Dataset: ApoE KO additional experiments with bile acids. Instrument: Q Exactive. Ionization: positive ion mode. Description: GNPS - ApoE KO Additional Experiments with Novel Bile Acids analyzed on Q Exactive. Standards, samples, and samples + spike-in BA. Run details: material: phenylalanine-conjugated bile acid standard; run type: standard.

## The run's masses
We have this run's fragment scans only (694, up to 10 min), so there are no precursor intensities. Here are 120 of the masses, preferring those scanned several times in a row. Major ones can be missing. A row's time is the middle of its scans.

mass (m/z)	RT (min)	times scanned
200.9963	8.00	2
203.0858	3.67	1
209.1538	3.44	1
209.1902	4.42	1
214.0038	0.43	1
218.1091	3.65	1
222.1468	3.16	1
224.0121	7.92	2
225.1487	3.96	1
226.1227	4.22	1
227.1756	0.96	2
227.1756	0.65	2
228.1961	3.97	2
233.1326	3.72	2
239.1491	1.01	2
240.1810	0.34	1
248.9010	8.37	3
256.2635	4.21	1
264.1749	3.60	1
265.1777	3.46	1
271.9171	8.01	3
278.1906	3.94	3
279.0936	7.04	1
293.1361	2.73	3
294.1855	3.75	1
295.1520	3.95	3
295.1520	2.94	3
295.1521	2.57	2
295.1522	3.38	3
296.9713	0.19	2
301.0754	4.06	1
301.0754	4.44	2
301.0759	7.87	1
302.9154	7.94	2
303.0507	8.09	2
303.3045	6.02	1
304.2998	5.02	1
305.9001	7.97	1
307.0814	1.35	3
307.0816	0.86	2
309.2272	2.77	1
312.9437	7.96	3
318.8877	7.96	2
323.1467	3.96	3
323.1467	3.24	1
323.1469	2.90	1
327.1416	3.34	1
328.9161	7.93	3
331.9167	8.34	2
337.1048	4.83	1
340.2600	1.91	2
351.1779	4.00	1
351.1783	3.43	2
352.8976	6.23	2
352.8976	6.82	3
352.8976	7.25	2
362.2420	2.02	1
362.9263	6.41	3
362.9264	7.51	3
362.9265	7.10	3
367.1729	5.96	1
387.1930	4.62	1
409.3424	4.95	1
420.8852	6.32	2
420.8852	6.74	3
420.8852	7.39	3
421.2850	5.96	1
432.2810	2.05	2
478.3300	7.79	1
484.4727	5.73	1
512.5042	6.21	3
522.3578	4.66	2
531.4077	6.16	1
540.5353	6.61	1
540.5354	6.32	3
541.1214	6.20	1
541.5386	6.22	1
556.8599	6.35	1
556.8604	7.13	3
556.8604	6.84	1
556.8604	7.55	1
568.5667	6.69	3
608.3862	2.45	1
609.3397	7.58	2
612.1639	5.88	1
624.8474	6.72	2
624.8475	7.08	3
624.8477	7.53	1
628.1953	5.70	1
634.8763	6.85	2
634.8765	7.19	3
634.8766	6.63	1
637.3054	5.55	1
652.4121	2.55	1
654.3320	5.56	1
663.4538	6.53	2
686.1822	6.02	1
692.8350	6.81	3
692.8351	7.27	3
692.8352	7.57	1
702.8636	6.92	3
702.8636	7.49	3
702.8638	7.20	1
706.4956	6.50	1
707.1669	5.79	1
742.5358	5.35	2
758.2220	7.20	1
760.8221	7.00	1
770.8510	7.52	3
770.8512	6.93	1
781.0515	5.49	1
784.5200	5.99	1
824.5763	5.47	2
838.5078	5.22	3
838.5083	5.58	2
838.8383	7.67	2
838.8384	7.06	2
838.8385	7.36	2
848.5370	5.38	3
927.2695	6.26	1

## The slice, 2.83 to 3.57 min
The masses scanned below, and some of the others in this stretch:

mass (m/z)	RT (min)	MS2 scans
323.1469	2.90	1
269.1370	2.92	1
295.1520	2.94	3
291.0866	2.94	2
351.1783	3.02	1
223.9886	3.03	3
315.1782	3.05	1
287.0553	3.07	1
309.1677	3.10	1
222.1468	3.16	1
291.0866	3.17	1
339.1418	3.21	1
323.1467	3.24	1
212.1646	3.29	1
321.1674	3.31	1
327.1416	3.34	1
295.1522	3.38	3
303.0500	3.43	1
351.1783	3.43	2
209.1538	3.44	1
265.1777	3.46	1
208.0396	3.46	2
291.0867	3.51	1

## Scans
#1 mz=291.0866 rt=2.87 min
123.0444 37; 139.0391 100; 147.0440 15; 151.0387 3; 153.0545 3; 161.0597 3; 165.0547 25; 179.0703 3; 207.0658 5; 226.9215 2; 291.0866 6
Level 2: epicatechin | C15H14O6 | [M+H]+ | Oc1cc(O)cc2c1CC(O)C(c1ccc(O)c(O)c1)O2 The spectrum does not separate it from 3`,4,4`,5,7-Pentahydroxyflavan (Oc1cc(O)c2c(c1)OC(c1ccc(O)c(O)c1)CC2O). Belongs to Phenylpropanoids and polyketides / Flavonoids.
Peak formulas, by exact mass:
  m/z 123.0444 C7H7O2+
  m/z 139.0391 C7H7O3+
  m/z 147.0440 C9H7O2+
  m/z 151.0387 C8H7O3+
  m/z 153.0545 C8H9O3+
  m/z 161.0597 C10H9O2+
  m/z 165.0547 C9H9O3+
  m/z 179.0703 C10H11O3+
  m/z 207.0658 C11H11O4+
  m/z 291.0866 C15H15O6+ (precursor)

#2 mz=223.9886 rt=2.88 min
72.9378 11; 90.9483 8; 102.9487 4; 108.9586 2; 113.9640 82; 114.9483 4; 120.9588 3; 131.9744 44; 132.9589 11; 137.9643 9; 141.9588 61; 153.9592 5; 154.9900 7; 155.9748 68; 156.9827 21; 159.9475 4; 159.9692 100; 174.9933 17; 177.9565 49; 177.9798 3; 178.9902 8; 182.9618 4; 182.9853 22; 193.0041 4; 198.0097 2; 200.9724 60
Likely inorganic or metal-containing ion. (p = 0.80)

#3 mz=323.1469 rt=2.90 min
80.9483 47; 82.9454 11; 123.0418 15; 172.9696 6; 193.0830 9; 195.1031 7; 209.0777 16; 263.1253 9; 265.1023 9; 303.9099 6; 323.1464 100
Ion formula probably C15H24NaO6+. This spectrum alone may not be enough to confirm it.

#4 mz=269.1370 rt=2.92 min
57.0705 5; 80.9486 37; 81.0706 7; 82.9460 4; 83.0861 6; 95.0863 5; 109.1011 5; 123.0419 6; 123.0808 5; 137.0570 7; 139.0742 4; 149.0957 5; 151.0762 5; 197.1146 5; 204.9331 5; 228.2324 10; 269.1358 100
Low-mass fragments fit 123.0808 C8H11O+, 109.1011 C8H13+, 95.0863 C7H11+, 83.0861 C6H11+, 81.0706 C6H9+, 57.0705 C4H9+.

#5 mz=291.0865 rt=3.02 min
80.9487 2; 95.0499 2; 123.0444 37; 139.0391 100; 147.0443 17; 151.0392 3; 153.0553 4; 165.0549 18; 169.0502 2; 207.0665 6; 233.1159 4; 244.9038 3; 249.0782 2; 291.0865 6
Level 2: epicatechin | C15H14O6 | [M+H]+ | Oc1cc(O)c2c(c1)OC(c1ccc(O)c(O)c1)C(O)C2 Alternative with the same formula: 3`,4,4`,5,7-Pentahydroxyflavan (Oc1cc(O)c2c(c1)OC(c1ccc(O)c(O)c1)CC2O). (Flavonoids).
Peak formulas, by exact mass:
  m/z 95.0499 C6H7O+
  m/z 123.0444 C7H7O2+
  m/z 139.0391 C7H7O3+
  m/z 147.0443 C9H7O2+
  m/z 151.0392 C8H7O3+
  m/z 153.0553 C8H9O3+
  m/z 165.0549 C9H9O3+
  m/z 169.0502 C8H9O4+
  m/z 207.0665 C11H11O4+
  m/z 291.0865 C15H15O6+ (precursor)

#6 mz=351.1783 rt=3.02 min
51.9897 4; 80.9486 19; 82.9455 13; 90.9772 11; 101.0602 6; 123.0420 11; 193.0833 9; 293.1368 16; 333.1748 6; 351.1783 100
Ion formula probably C17H28NaO6+. This spectrum alone may not be enough to confirm it.

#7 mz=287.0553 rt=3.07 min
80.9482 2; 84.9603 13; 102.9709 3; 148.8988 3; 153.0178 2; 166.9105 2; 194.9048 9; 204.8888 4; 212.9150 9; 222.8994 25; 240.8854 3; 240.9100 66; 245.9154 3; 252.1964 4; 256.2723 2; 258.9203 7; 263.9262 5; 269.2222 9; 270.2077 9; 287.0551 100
Likely inorganic or metal-containing ion. (p = 0.80)

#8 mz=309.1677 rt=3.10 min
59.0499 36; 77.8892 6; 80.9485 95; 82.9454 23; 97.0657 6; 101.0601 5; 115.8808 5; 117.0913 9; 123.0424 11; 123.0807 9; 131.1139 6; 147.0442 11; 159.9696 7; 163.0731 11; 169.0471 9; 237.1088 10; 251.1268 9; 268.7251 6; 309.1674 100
Ion formula probably C15H26NaO5+. This spectrum alone may not be enough to confirm it.

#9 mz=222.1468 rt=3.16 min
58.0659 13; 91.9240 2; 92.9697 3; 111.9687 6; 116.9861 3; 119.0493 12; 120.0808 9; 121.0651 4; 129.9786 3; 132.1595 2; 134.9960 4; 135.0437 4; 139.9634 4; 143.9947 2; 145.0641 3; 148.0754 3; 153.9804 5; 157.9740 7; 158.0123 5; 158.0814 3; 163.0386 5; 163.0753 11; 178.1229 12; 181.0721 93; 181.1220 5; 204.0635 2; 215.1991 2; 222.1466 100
Low-mass fragments fit 58.0659 C3H8N+.

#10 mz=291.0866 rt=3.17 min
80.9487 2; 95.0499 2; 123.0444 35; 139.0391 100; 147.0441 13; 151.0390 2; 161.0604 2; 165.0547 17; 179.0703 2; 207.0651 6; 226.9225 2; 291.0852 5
Neutral formula C15H14O6 ([M+H]+); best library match epicatechin, SMILES Oc1cc(O)c2c(c1)OC(c1ccc(O)c(O)c1)C(O)C2. The spectrum does not separate it from 3`,4,4`,5,7-Pentahydroxyflavan (Oc1cc(O)c2c(c1)OC(c1ccc(O)c(O)c1)CC2O). Belongs to Phenylpropanoids and polyketides > Flavonoids.
Peak formulas, by exact mass:
  m/z 95.0499 C6H7O+
  m/z 123.0444 C7H7O2+
  m/z 139.0391 C7H7O3+
  m/z 147.0441 C9H7O2+
  m/z 151.0390 C8H7O3+
  m/z 161.0604 C10H9O2+
  m/z 165.0547 C9H9O3+
  m/z 179.0703 C10H11O3+
  m/z 207.0651 C11H11O4+
  m/z 291.0852 C15H15O6+ (precursor)

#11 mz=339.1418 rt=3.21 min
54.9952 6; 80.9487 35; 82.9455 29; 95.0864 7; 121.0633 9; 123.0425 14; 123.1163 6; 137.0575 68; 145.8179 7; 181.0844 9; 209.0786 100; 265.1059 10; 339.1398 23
Ion C15H24NaO7+, likely [M+Na]+ of C15H24O7; structure open. (p = 0.90).
Peak formulas, by exact mass:
  m/z 95.0864 C7H11+
  m/z 121.0633 C6H10NaO+
  m/z 123.0425 C5H8NaO2+
  m/z 123.1163 C9H15+
  m/z 137.0575 C6H10NaO2+
  m/z 181.0844 C8H14NaO3+
  m/z 209.0786 C9H14NaO4+
  m/z 265.1059 C12H18NaO5+
  m/z 339.1398 C15H24NaO7+ (precursor)

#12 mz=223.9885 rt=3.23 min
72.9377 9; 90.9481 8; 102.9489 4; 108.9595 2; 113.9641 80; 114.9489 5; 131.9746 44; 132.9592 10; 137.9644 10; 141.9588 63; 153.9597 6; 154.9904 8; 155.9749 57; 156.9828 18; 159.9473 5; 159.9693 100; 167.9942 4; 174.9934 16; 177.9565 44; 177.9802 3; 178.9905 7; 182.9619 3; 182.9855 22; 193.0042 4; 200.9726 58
Likely inorganic or metal-containing ion. (p = 0.80)

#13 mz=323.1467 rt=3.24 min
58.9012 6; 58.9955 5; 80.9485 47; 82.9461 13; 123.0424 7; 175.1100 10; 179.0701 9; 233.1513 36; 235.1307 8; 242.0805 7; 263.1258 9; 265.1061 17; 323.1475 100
Ion formula probably C15H24NaO6+. (p = 0.76).
Peak formulas, by exact mass:
  m/z 123.0424 C5H8NaO2+
  m/z 175.1100 C10H16NaO+
  m/z 179.0701 C10H11O3+
  m/z 233.1513 C13H22NaO2+
  m/z 235.1307 C12H20NaO3+
  m/z 263.1258 C13H20NaO4+
  m/z 265.1061 C12H18NaO5+
  m/z 323.1475 C15H24NaO6+ (precursor)

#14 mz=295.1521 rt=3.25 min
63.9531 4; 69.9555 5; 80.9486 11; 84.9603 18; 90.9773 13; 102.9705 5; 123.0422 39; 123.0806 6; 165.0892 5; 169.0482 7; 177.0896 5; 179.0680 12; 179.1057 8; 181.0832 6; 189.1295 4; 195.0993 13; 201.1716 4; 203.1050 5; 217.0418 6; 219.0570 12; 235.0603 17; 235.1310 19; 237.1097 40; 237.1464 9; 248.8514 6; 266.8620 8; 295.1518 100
Ion formula probably C14H24NaO5+. (p = 0.65).
Peak formulas, by exact mass:
  m/z 123.0422 C5H8NaO2+
  m/z 123.0806 C8H11O+
  m/z 165.0892 C8H14NaO2+
  m/z 169.0482 C6H10NaO4+
  m/z 177.0896 C9H14NaO2+
  m/z 179.0680 C8H12NaO3+
  m/z 181.0832 C8H14NaO3+
  m/z 195.0993 C9H16NaO3+
  m/z 203.1050 C11H16NaO2+
  m/z 235.1310 C12H20NaO3+
  m/z 237.1097 C11H18NaO4+
  m/z 237.1464 C12H22NaO3+
  m/z 295.1518 C14H24NaO5+ (precursor)

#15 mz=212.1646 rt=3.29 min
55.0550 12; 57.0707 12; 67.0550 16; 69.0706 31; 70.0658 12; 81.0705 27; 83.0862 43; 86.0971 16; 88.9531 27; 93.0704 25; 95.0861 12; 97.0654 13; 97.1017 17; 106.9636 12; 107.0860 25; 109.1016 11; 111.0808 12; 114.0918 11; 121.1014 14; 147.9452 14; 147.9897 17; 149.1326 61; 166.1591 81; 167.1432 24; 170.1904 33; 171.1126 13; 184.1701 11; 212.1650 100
Composition C12H22NO2+; not identified further. (p = 1.00).
Peak formulas, by exact mass:
  m/z 55.0550 C4H7+
  m/z 57.0707 C4H9+
  m/z 67.0550 C5H7+
  m/z 69.0706 C5H9+
  m/z 70.0658 C4H8N+
  m/z 81.0705 C6H9+
  m/z 83.0862 C6H11+
  m/z 86.0971 C5H12N+
  m/z 93.0704 C7H9+
  m/z 95.0861 C7H11+
  m/z 97.0654 C6H9O+
  m/z 97.1017 C7H13+
  m/z 107.0860 C8H11+
  m/z 109.1016 C8H13+
  m/z 111.0808 C7H11O+
  m/z 114.0918 C6H12NO+
  m/z 121.1014 C9H13+
  m/z 149.1326 C11H17+
  m/z 166.1591 C11H20N+
  m/z 167.1432 C11H19O+
  m/z 184.1701 C11H22NO+
  m/z 212.1650 C12H22NO2+ (precursor)

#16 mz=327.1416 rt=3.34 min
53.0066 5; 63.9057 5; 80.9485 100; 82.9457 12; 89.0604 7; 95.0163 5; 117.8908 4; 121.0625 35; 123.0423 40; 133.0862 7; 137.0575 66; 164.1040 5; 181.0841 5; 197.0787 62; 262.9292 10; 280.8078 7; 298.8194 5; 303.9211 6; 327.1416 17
Ion formula probably C14H24NaO7+. This spectrum alone may not be enough to confirm it. (p = 0.68).
Peak formulas, by exact mass:
  m/z 89.0604 C4H9O2+
  m/z 121.0625 C6H10NaO+
  m/z 123.0423 C5H8NaO2+
  m/z 133.0862 C6H13O3+
  m/z 137.0575 C6H10NaO2+
  m/z 181.0841 C8H14NaO3+
  m/z 197.0787 C8H14NaO4+
  m/z 327.1416 C14H24NaO7+ (precursor)

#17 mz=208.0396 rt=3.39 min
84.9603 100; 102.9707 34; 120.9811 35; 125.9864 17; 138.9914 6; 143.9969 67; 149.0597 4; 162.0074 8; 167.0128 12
Probably not a sample metabolite as such: calcium adduct ion, CaC7H10N3O2+. (p = 0.80)

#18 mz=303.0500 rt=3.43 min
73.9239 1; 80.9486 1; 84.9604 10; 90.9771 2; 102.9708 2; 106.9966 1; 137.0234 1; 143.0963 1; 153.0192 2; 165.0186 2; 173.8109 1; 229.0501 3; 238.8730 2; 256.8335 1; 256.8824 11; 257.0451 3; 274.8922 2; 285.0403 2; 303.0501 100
Likely inorganic or metal-containing ion. (p = 0.80)

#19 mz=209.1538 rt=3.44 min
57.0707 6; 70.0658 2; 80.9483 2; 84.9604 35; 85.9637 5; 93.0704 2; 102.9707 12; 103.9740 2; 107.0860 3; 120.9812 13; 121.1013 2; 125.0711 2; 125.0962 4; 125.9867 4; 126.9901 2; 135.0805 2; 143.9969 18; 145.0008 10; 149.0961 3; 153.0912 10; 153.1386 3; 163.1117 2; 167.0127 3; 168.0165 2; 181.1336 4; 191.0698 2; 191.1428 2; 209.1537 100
Ion formula probably C13H21O2+. This ion alone may not settle the call.

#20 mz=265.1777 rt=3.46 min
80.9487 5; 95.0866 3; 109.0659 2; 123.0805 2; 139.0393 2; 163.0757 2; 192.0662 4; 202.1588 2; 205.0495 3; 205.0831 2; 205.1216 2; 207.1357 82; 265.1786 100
No annotation.

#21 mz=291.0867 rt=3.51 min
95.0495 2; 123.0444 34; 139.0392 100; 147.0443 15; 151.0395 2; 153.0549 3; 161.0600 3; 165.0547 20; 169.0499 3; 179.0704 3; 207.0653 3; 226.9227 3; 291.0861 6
epicatechin, C15H14O6, [M+H]+, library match (level 2). SMILES Oc1cc(O)cc2c1CC(O)C(c1ccc(O)c(O)c1)O2 Alternative with the same formula: 3`,4,4`,5,7-Pentahydroxyflavan (Oc1cc(O)c2c(c1)OC(c1ccc(O)c(O)c1)CC2O). Class: Phenylpropanoids and polyketides > Flavonoids.
Peak formulas, by exact mass:
  m/z 95.0495 C6H7O+
  m/z 123.0444 C7H7O2+
  m/z 139.0392 C7H7O3+
  m/z 147.0443 C9H7O2+
  m/z 151.0395 C8H7O3+
  m/z 153.0549 C8H9O3+
  m/z 161.0600 C10H9O2+
  m/z 165.0547 C9H9O3+
  m/z 169.0499 C8H9O4+
  m/z 179.0704 C10H11O3+
  m/z 207.0653 C11H11O4+
  m/z 291.0861 C15H15O6+ (precursor)

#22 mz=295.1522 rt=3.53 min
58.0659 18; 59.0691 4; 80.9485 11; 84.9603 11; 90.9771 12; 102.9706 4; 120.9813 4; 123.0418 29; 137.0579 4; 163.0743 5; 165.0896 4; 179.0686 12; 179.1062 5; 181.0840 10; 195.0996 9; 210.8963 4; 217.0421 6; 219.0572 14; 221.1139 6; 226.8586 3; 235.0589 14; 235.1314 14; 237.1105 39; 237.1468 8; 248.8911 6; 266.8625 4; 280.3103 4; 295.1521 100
Mass differences fit C2H4O2 to 235.1314. Low-mass fragments fit 58.0659 C3H8N+.

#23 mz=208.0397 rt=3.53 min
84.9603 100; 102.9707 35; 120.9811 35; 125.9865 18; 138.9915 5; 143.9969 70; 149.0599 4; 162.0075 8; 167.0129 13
Probably not a sample metabolite as such: calcium adduct ion, CaC7H10N3O2+. (p = 0.80)

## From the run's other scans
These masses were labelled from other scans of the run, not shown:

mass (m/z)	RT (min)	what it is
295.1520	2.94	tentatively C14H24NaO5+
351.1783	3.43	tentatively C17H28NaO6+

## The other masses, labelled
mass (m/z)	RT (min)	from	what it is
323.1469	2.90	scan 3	tentatively C15H24NaO6+
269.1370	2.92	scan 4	unassigned
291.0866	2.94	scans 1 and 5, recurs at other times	putatively epicatechin or an isomer, C15H14O6 [M+H]+ (perhaps background, or a peak's tail)
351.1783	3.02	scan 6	tentatively C17H28NaO6+
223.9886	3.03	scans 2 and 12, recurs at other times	probably an inorganic or metal-containing ion (perhaps background, or a peak's tail)
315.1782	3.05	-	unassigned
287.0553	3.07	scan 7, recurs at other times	probably an inorganic or metal-containing ion (perhaps background, or a peak's tail)
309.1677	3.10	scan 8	tentatively C15H26NaO5+
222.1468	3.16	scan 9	unassigned
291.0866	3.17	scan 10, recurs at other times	putatively epicatechin or an isomer, C15H14O6 [M+H]+ (perhaps background, or a peak's tail)
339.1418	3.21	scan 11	probably C15H24O7 [M+Na]+
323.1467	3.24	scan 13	tentatively C15H24NaO6+
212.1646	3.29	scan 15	C12H22NO2+
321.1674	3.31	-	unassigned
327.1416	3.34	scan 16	tentatively C14H24NaO7+
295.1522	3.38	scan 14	tentatively C14H24NaO5+
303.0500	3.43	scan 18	probably an inorganic or metal-containing ion
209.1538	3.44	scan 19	tentatively C13H21O2+
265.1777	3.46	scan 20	unassigned
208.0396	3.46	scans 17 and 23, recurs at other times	probably a calcium adduct ion (perhaps background, or a peak's tail)
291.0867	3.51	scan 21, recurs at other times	putatively epicatechin or an isomer, C15H14O6 [M+H]+ (perhaps background, or a peak's tail)